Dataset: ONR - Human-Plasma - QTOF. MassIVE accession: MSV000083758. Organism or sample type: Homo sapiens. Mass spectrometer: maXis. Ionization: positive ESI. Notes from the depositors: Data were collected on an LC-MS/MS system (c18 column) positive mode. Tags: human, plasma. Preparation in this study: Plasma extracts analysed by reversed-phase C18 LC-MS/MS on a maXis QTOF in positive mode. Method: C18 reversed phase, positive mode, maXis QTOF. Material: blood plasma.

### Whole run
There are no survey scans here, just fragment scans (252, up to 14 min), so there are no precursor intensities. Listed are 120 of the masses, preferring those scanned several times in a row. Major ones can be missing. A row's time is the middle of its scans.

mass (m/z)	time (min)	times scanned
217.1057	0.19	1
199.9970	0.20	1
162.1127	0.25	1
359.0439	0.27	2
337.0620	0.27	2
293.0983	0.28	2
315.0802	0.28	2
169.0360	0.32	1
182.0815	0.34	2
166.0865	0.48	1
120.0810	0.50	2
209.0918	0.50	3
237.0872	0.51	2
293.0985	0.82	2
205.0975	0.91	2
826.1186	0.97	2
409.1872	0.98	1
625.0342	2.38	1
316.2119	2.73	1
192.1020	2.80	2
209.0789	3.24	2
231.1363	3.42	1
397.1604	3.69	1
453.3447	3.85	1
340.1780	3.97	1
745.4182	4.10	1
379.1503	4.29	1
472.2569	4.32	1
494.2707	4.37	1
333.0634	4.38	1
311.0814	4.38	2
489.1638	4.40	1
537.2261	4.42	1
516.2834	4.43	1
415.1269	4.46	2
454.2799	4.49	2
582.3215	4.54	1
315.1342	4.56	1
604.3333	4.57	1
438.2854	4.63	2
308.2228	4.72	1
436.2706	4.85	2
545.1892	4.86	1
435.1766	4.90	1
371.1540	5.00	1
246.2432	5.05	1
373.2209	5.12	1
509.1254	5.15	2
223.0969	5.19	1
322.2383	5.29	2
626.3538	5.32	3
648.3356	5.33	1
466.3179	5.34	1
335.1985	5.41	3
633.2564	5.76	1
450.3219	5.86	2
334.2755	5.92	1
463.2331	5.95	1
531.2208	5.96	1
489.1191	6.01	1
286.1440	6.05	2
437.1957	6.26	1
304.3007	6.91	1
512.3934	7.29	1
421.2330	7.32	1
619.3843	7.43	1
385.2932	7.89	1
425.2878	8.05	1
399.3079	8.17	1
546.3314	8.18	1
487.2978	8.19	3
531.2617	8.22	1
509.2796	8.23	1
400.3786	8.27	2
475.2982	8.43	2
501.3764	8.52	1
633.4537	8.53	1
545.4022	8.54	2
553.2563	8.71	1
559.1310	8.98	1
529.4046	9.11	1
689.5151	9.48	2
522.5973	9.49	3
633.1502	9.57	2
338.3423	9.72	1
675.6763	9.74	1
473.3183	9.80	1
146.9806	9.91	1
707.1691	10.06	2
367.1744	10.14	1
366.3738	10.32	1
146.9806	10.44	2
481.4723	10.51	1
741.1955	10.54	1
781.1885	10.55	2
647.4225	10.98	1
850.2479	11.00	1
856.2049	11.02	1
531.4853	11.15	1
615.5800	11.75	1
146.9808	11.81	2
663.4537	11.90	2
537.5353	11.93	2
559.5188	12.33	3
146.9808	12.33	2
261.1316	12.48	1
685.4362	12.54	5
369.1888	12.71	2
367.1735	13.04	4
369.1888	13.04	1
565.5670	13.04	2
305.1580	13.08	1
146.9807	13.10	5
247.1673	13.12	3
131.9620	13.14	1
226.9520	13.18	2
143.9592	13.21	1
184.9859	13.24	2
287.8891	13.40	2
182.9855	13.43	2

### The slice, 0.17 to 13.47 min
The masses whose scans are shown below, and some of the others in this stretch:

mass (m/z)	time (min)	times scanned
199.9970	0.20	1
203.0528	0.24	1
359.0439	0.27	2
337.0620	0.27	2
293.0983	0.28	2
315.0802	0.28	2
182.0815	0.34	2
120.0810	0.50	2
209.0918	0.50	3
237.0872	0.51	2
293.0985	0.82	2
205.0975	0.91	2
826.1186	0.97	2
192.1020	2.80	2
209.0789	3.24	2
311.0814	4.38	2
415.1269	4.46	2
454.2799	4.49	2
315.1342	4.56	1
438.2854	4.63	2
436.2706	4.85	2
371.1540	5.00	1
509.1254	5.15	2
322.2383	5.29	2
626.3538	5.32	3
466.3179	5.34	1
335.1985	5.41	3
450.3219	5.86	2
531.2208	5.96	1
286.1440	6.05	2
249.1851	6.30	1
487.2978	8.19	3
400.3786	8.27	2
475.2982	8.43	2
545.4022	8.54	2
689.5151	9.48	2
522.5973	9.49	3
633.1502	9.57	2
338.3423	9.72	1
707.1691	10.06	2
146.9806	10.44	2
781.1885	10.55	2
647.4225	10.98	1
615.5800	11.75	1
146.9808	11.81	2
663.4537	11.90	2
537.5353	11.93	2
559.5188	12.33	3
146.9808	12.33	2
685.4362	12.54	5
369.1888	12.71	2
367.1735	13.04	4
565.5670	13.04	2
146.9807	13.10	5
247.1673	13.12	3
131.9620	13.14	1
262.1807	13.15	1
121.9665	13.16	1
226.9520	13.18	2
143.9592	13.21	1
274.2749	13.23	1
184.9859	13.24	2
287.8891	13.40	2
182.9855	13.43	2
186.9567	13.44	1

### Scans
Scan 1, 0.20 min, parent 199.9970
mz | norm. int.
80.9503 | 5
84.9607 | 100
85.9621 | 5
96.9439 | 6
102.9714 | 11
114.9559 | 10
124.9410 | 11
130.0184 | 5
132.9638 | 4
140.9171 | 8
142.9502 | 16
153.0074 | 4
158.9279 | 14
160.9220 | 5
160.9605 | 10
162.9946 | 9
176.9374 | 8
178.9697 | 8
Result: Likely inorganic or metal-containing ion. (p = 0.80)

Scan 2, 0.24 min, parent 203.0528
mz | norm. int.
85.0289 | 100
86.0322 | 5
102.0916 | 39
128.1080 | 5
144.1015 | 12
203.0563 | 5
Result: Ion formula probably C6H12NaO6+. (p = 0.51).
Annotated peaks: m/z 85.0289 C4H5O2+

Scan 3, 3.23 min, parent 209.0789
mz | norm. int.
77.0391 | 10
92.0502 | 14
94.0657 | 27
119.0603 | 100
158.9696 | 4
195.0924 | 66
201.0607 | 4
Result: Small ions: 119.0603 C7H7N2+, 92.0502 C6H6N+. No formula scored well. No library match.

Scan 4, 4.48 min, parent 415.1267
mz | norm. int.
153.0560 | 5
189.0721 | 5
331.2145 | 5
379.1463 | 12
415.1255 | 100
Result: Ion formula probably C25H25ClNaS+. A better scan would help confirm this.

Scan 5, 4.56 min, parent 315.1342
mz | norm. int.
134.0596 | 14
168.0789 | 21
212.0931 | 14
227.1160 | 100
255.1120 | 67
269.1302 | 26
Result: Composition C17H19N2O4+; not identified further. A better scan would help confirm this.

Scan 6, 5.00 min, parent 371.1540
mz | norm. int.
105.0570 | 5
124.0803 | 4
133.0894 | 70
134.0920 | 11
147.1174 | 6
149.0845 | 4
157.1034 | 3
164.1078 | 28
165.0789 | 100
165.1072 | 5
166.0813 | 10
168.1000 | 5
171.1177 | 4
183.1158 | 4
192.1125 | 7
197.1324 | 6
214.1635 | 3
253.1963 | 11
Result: Ion formula probably C19H23N4O2S+. (p = 0.81).
Annotated peaks: m/z 197.1324 C15H17+ | m/z 165.0789 C9H11NO2+• | m/z 164.1078 C10H14NO+ | m/z 147.1174 C11H15+ | m/z 133.0894 C9H11N+•

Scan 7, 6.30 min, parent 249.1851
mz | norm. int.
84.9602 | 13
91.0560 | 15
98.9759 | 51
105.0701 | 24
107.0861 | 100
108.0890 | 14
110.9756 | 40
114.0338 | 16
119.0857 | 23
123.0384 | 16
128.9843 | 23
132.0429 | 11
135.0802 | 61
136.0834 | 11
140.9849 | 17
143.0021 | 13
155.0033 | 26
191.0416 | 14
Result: Composition C16H25O2+; not identified further. Some main peaks are unassigned, so the spectrum may be mixed.

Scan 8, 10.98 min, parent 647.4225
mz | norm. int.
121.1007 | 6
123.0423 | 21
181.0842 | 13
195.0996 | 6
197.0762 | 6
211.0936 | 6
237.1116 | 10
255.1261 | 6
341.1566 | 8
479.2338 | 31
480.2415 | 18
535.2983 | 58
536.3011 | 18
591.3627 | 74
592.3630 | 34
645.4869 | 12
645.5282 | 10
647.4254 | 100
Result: Small ions: 121.1007 C9H13+. No formula scored well. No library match.

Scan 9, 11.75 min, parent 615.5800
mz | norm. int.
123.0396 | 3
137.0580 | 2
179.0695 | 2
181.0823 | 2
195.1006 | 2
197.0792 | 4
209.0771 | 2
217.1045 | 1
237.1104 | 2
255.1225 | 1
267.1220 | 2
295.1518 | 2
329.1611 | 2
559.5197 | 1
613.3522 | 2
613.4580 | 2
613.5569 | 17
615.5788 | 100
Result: Composition C38H76N2NaO2+; not identified further. This ion alone may not settle the call.

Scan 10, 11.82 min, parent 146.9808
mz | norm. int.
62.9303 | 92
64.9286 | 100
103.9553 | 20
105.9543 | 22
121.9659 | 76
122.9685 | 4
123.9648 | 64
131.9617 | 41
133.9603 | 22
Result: Likely inorganic or metal-containing ion. (p = 0.80)

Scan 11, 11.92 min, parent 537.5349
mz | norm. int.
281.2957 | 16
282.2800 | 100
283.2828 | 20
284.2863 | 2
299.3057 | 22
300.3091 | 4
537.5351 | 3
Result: [M+H]+ of C34H68N2O2; a weak lead is N-[2-(hexadecanoylamino)ethyl]hexadecanamide, CCCCCCCCCCCCCCCC(=O)NCCNC(=O)CCCCCCCCCCCCCCC or something close to it. (p = 0.68). Class: Fatty Acyls.
Annotated peaks: m/z 537.5351 precursor | m/z 299.3057 C18H39N2O+ | m/z 282.2800 C18H36NO+ | m/z 281.2957 C18H37N2+

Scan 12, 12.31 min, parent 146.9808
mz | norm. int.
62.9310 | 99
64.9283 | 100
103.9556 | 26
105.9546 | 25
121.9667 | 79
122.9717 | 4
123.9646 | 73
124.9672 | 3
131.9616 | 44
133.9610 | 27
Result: Likely inorganic or metal-containing ion. (p = 0.80)

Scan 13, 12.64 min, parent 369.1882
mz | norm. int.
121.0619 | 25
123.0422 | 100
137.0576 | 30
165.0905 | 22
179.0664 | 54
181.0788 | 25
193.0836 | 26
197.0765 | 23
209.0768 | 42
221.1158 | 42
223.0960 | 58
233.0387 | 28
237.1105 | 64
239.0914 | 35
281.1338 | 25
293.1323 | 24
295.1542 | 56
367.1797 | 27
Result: Likely formula C17H30O7 ([M+Na]+, ion C17H30NaO7+). A better scan would help confirm this. (p = 0.75).
Annotated peaks: m/z 295.1542 C16H23O5+ | m/z 237.1105 C11H18NaO4+ | m/z 221.1158 C11H18NaO3+ | m/z 193.0836 C9H14NaO3+ | m/z 165.0905 C10H13O2+ | m/z 137.0576 C6H10NaO2+ | m/z 123.0422 C5H8NaO2+ | m/z 121.0619 C6H10NaO+

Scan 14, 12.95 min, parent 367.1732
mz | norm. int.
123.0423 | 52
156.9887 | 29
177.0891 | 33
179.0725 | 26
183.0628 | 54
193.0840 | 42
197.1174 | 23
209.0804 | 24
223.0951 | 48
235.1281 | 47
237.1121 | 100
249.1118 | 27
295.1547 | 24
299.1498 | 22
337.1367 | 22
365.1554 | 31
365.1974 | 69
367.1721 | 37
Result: Ion formula probably C17H28NaO7+. A better scan would help confirm this. (p = 0.71).
Annotated peaks: m/z 367.1721 precursor | m/z 299.1498 C15H23O6+ | m/z 295.1547 C16H23O5+ | m/z 249.1118 C14H17O4+ | m/z 237.1121 C13H17O4+ | m/z 223.0951 C10H16NaO4+ | m/z 209.0804 C11H13O4+ | m/z 197.1174 C11H17O3+ | m/z 193.0840 C9H14NaO3+ | m/z 183.0628 C7H12NaO4+ | m/z 177.0891 C9H14NaO2+ | m/z 123.0423 C5H8NaO2+

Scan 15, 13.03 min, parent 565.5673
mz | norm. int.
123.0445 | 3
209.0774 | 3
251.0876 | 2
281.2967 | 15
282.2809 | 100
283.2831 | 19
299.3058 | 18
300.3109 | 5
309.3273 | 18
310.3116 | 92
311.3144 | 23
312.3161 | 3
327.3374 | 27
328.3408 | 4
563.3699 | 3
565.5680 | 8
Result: [M+H]+ of C36H72N2O2; a weak lead is N-[2-(hexadecanoylamino)ethyl]octadecanamide, CCCCCCCCCCCCCCCCCC(=O)NCCNC(=O)CCCCCCCCCCCCCCC or something close to it. (p = 0.58). Class: Fatty Acyls.
Annotated peaks: m/z 565.5680 precursor | m/z 327.3374 C20H43N2O+ | m/z 310.3116 C20H40NO+ | m/z 309.3273 C20H41N2+ | m/z 299.3058 C18H39N2O+ | m/z 282.2809 C18H36NO+ | m/z 281.2967 C18H37N2+

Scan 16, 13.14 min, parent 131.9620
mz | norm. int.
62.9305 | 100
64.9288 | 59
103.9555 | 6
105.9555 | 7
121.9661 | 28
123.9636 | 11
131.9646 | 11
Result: Likely inorganic or metal-containing ion. (p = 0.80)

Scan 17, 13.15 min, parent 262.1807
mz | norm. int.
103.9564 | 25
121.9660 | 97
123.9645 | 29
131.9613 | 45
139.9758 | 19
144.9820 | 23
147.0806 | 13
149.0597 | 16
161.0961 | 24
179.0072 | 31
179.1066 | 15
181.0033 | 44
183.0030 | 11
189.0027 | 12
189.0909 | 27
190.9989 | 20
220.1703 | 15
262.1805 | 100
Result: Composition C16H24NO2+; not identified further. A better scan would help confirm this. Some main peaks are unassigned, so the spectrum may be mixed.

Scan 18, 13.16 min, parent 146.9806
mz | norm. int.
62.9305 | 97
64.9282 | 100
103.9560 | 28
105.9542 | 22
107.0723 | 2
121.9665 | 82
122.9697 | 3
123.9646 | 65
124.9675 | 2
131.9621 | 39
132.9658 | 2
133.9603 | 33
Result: Likely inorganic or metal-containing ion. (p = 0.80)

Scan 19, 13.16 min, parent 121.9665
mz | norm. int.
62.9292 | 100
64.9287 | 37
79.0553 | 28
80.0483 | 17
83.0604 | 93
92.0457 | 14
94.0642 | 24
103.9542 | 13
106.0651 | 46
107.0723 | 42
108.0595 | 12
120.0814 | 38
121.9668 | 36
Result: Likely inorganic or metal-containing ion. (p = 0.80)

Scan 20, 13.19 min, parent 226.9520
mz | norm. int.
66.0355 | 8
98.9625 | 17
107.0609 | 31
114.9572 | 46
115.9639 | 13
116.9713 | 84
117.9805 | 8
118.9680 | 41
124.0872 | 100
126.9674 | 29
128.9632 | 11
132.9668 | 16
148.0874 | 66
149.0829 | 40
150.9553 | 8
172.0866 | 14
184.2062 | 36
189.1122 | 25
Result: Likely salt cluster ion. (p = 0.80)

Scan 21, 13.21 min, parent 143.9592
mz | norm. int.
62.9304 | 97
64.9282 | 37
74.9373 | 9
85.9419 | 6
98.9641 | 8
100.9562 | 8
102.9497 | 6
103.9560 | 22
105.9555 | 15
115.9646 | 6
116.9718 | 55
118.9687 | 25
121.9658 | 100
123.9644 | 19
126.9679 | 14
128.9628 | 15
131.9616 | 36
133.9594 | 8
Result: Likely inorganic or metal-containing ion. (p = 0.80)

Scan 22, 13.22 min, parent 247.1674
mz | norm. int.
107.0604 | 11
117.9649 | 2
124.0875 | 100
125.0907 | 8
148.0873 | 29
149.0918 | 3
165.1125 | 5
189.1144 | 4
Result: Ion formula probably C12H19N6+. (p = 0.74).
Annotated peaks: m/z 148.0873 C8H10N3+ | m/z 124.0875 C6H10N3+ | m/z 107.0604 C6H7N2+

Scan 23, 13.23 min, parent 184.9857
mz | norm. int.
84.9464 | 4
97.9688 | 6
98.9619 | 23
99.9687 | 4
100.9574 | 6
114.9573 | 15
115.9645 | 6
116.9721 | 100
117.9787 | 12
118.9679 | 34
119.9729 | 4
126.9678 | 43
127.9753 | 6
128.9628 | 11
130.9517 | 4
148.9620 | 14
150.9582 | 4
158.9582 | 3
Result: Likely inorganic or metal-containing ion. (p = 0.80)

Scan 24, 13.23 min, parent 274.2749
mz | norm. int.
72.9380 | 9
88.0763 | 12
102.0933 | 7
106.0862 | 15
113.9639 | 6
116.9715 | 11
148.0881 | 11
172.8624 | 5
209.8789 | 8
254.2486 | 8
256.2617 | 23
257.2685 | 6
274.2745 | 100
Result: Composition C16H36NO2+; not identified further.

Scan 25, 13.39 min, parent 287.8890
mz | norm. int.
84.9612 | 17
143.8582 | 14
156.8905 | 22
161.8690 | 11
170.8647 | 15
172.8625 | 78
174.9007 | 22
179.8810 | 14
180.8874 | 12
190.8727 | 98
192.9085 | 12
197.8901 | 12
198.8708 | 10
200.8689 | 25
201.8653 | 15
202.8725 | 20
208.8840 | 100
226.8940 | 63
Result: Likely inorganic or metal-containing ion. (p = 0.80)

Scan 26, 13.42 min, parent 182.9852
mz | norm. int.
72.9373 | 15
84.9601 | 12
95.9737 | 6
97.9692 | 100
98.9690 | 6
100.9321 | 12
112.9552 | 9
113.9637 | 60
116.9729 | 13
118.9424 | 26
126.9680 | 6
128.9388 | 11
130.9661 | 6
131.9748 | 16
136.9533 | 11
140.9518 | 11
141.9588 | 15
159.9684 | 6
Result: Likely inorganic or metal-containing ion. (p = 0.80)

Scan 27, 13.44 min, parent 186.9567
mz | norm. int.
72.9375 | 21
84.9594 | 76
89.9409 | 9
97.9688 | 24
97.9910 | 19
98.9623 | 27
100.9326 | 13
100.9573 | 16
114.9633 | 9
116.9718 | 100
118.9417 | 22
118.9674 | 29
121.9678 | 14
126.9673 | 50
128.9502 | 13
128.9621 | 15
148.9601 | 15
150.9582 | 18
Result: Likely inorganic or metal-containing ion. (p = 0.80)

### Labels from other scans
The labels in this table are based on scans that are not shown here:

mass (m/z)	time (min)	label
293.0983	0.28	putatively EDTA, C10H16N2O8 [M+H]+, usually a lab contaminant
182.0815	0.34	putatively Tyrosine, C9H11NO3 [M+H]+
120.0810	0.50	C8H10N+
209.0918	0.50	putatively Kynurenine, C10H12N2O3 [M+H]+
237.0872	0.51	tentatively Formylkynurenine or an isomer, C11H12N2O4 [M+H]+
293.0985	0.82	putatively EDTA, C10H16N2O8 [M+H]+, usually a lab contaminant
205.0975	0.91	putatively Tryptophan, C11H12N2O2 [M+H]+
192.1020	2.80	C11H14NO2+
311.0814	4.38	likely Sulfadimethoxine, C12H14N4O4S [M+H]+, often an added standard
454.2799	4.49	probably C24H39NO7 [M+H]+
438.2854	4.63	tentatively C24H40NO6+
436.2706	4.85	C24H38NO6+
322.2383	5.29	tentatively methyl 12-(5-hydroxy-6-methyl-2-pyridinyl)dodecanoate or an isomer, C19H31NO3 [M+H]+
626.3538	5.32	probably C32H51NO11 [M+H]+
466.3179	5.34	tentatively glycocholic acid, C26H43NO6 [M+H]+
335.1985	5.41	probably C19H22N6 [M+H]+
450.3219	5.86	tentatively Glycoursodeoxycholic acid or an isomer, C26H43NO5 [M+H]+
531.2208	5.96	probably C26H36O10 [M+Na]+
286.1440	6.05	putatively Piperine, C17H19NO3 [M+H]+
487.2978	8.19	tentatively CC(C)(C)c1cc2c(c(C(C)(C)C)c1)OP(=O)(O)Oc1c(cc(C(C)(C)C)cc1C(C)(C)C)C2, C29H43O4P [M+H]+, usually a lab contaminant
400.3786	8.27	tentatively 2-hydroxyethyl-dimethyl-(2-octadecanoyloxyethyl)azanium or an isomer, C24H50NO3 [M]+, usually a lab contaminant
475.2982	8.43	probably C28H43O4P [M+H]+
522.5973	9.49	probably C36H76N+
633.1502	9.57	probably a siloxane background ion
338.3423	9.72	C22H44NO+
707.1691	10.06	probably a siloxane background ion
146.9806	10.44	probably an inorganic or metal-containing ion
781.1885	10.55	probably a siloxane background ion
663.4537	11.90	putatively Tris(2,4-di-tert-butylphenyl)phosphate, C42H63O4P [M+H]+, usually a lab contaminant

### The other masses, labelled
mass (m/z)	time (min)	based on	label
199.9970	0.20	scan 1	probably an inorganic or metal-containing ion
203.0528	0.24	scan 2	tentatively C6H12NaO6+
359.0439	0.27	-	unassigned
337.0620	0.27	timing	probably [M+2Na-H]+ of the molecule that gives 293.0983 (putatively EDTA), usually a lab contaminant
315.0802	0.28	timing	probably [M+Na]+ of the molecule that gives 293.0983 (putatively EDTA), usually a lab contaminant
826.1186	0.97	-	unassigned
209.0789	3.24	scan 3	unassigned
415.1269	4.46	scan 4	tentatively C25H25ClNaS+
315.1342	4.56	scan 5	probably C17H19N2O4+
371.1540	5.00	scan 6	tentatively C19H23N4O2S+
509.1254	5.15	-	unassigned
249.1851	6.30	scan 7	probably C16H25O2+ (the spectrum may be mixed)
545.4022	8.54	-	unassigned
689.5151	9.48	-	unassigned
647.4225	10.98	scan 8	unassigned
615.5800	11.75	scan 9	probably C38H76N2NaO2+
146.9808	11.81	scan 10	probably an inorganic or metal-containing ion
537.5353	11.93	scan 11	tentatively N-[2-(hexadecanoylamino)ethyl]hexadecanamide or an isomer, C34H68N2O2 [M+H]+, usually a lab contaminant
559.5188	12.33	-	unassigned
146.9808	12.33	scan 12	probably an inorganic or metal-containing ion
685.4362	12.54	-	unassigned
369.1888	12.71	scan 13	probably C17H30O7 [M+Na]+
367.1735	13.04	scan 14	tentatively C17H28NaO7+
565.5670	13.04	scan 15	tentatively N-[2-(hexadecanoylamino)ethyl]octadecanamide or an isomer, C36H72N2O2 [M+H]+, usually a lab contaminant
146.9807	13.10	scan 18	probably an inorganic or metal-containing ion
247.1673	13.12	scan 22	tentatively C12H19N6+
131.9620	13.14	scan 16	probably an inorganic or metal-containing ion
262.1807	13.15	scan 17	probably C16H24NO2+ (the spectrum may be mixed)
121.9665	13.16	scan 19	probably an inorganic or metal-containing ion
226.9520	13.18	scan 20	probably a salt cluster ion
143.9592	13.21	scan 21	probably an inorganic or metal-containing ion
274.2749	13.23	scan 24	probably C16H36NO2+
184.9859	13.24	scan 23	probably an inorganic or metal-containing ion
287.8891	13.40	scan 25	probably an inorganic or metal-containing ion
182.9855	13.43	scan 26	probably an inorganic or metal-containing ion
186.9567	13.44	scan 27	probably an inorganic or metal-containing ion

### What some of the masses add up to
- At 0.28 min, 3 masses probably come from one molecule, putatively EDTA (C10H16N2O8), usually a lab contaminant: 293.0983 [M+H]+, 315.0802 [M+Na]+ and 337.0620 [M+2Na-H]+.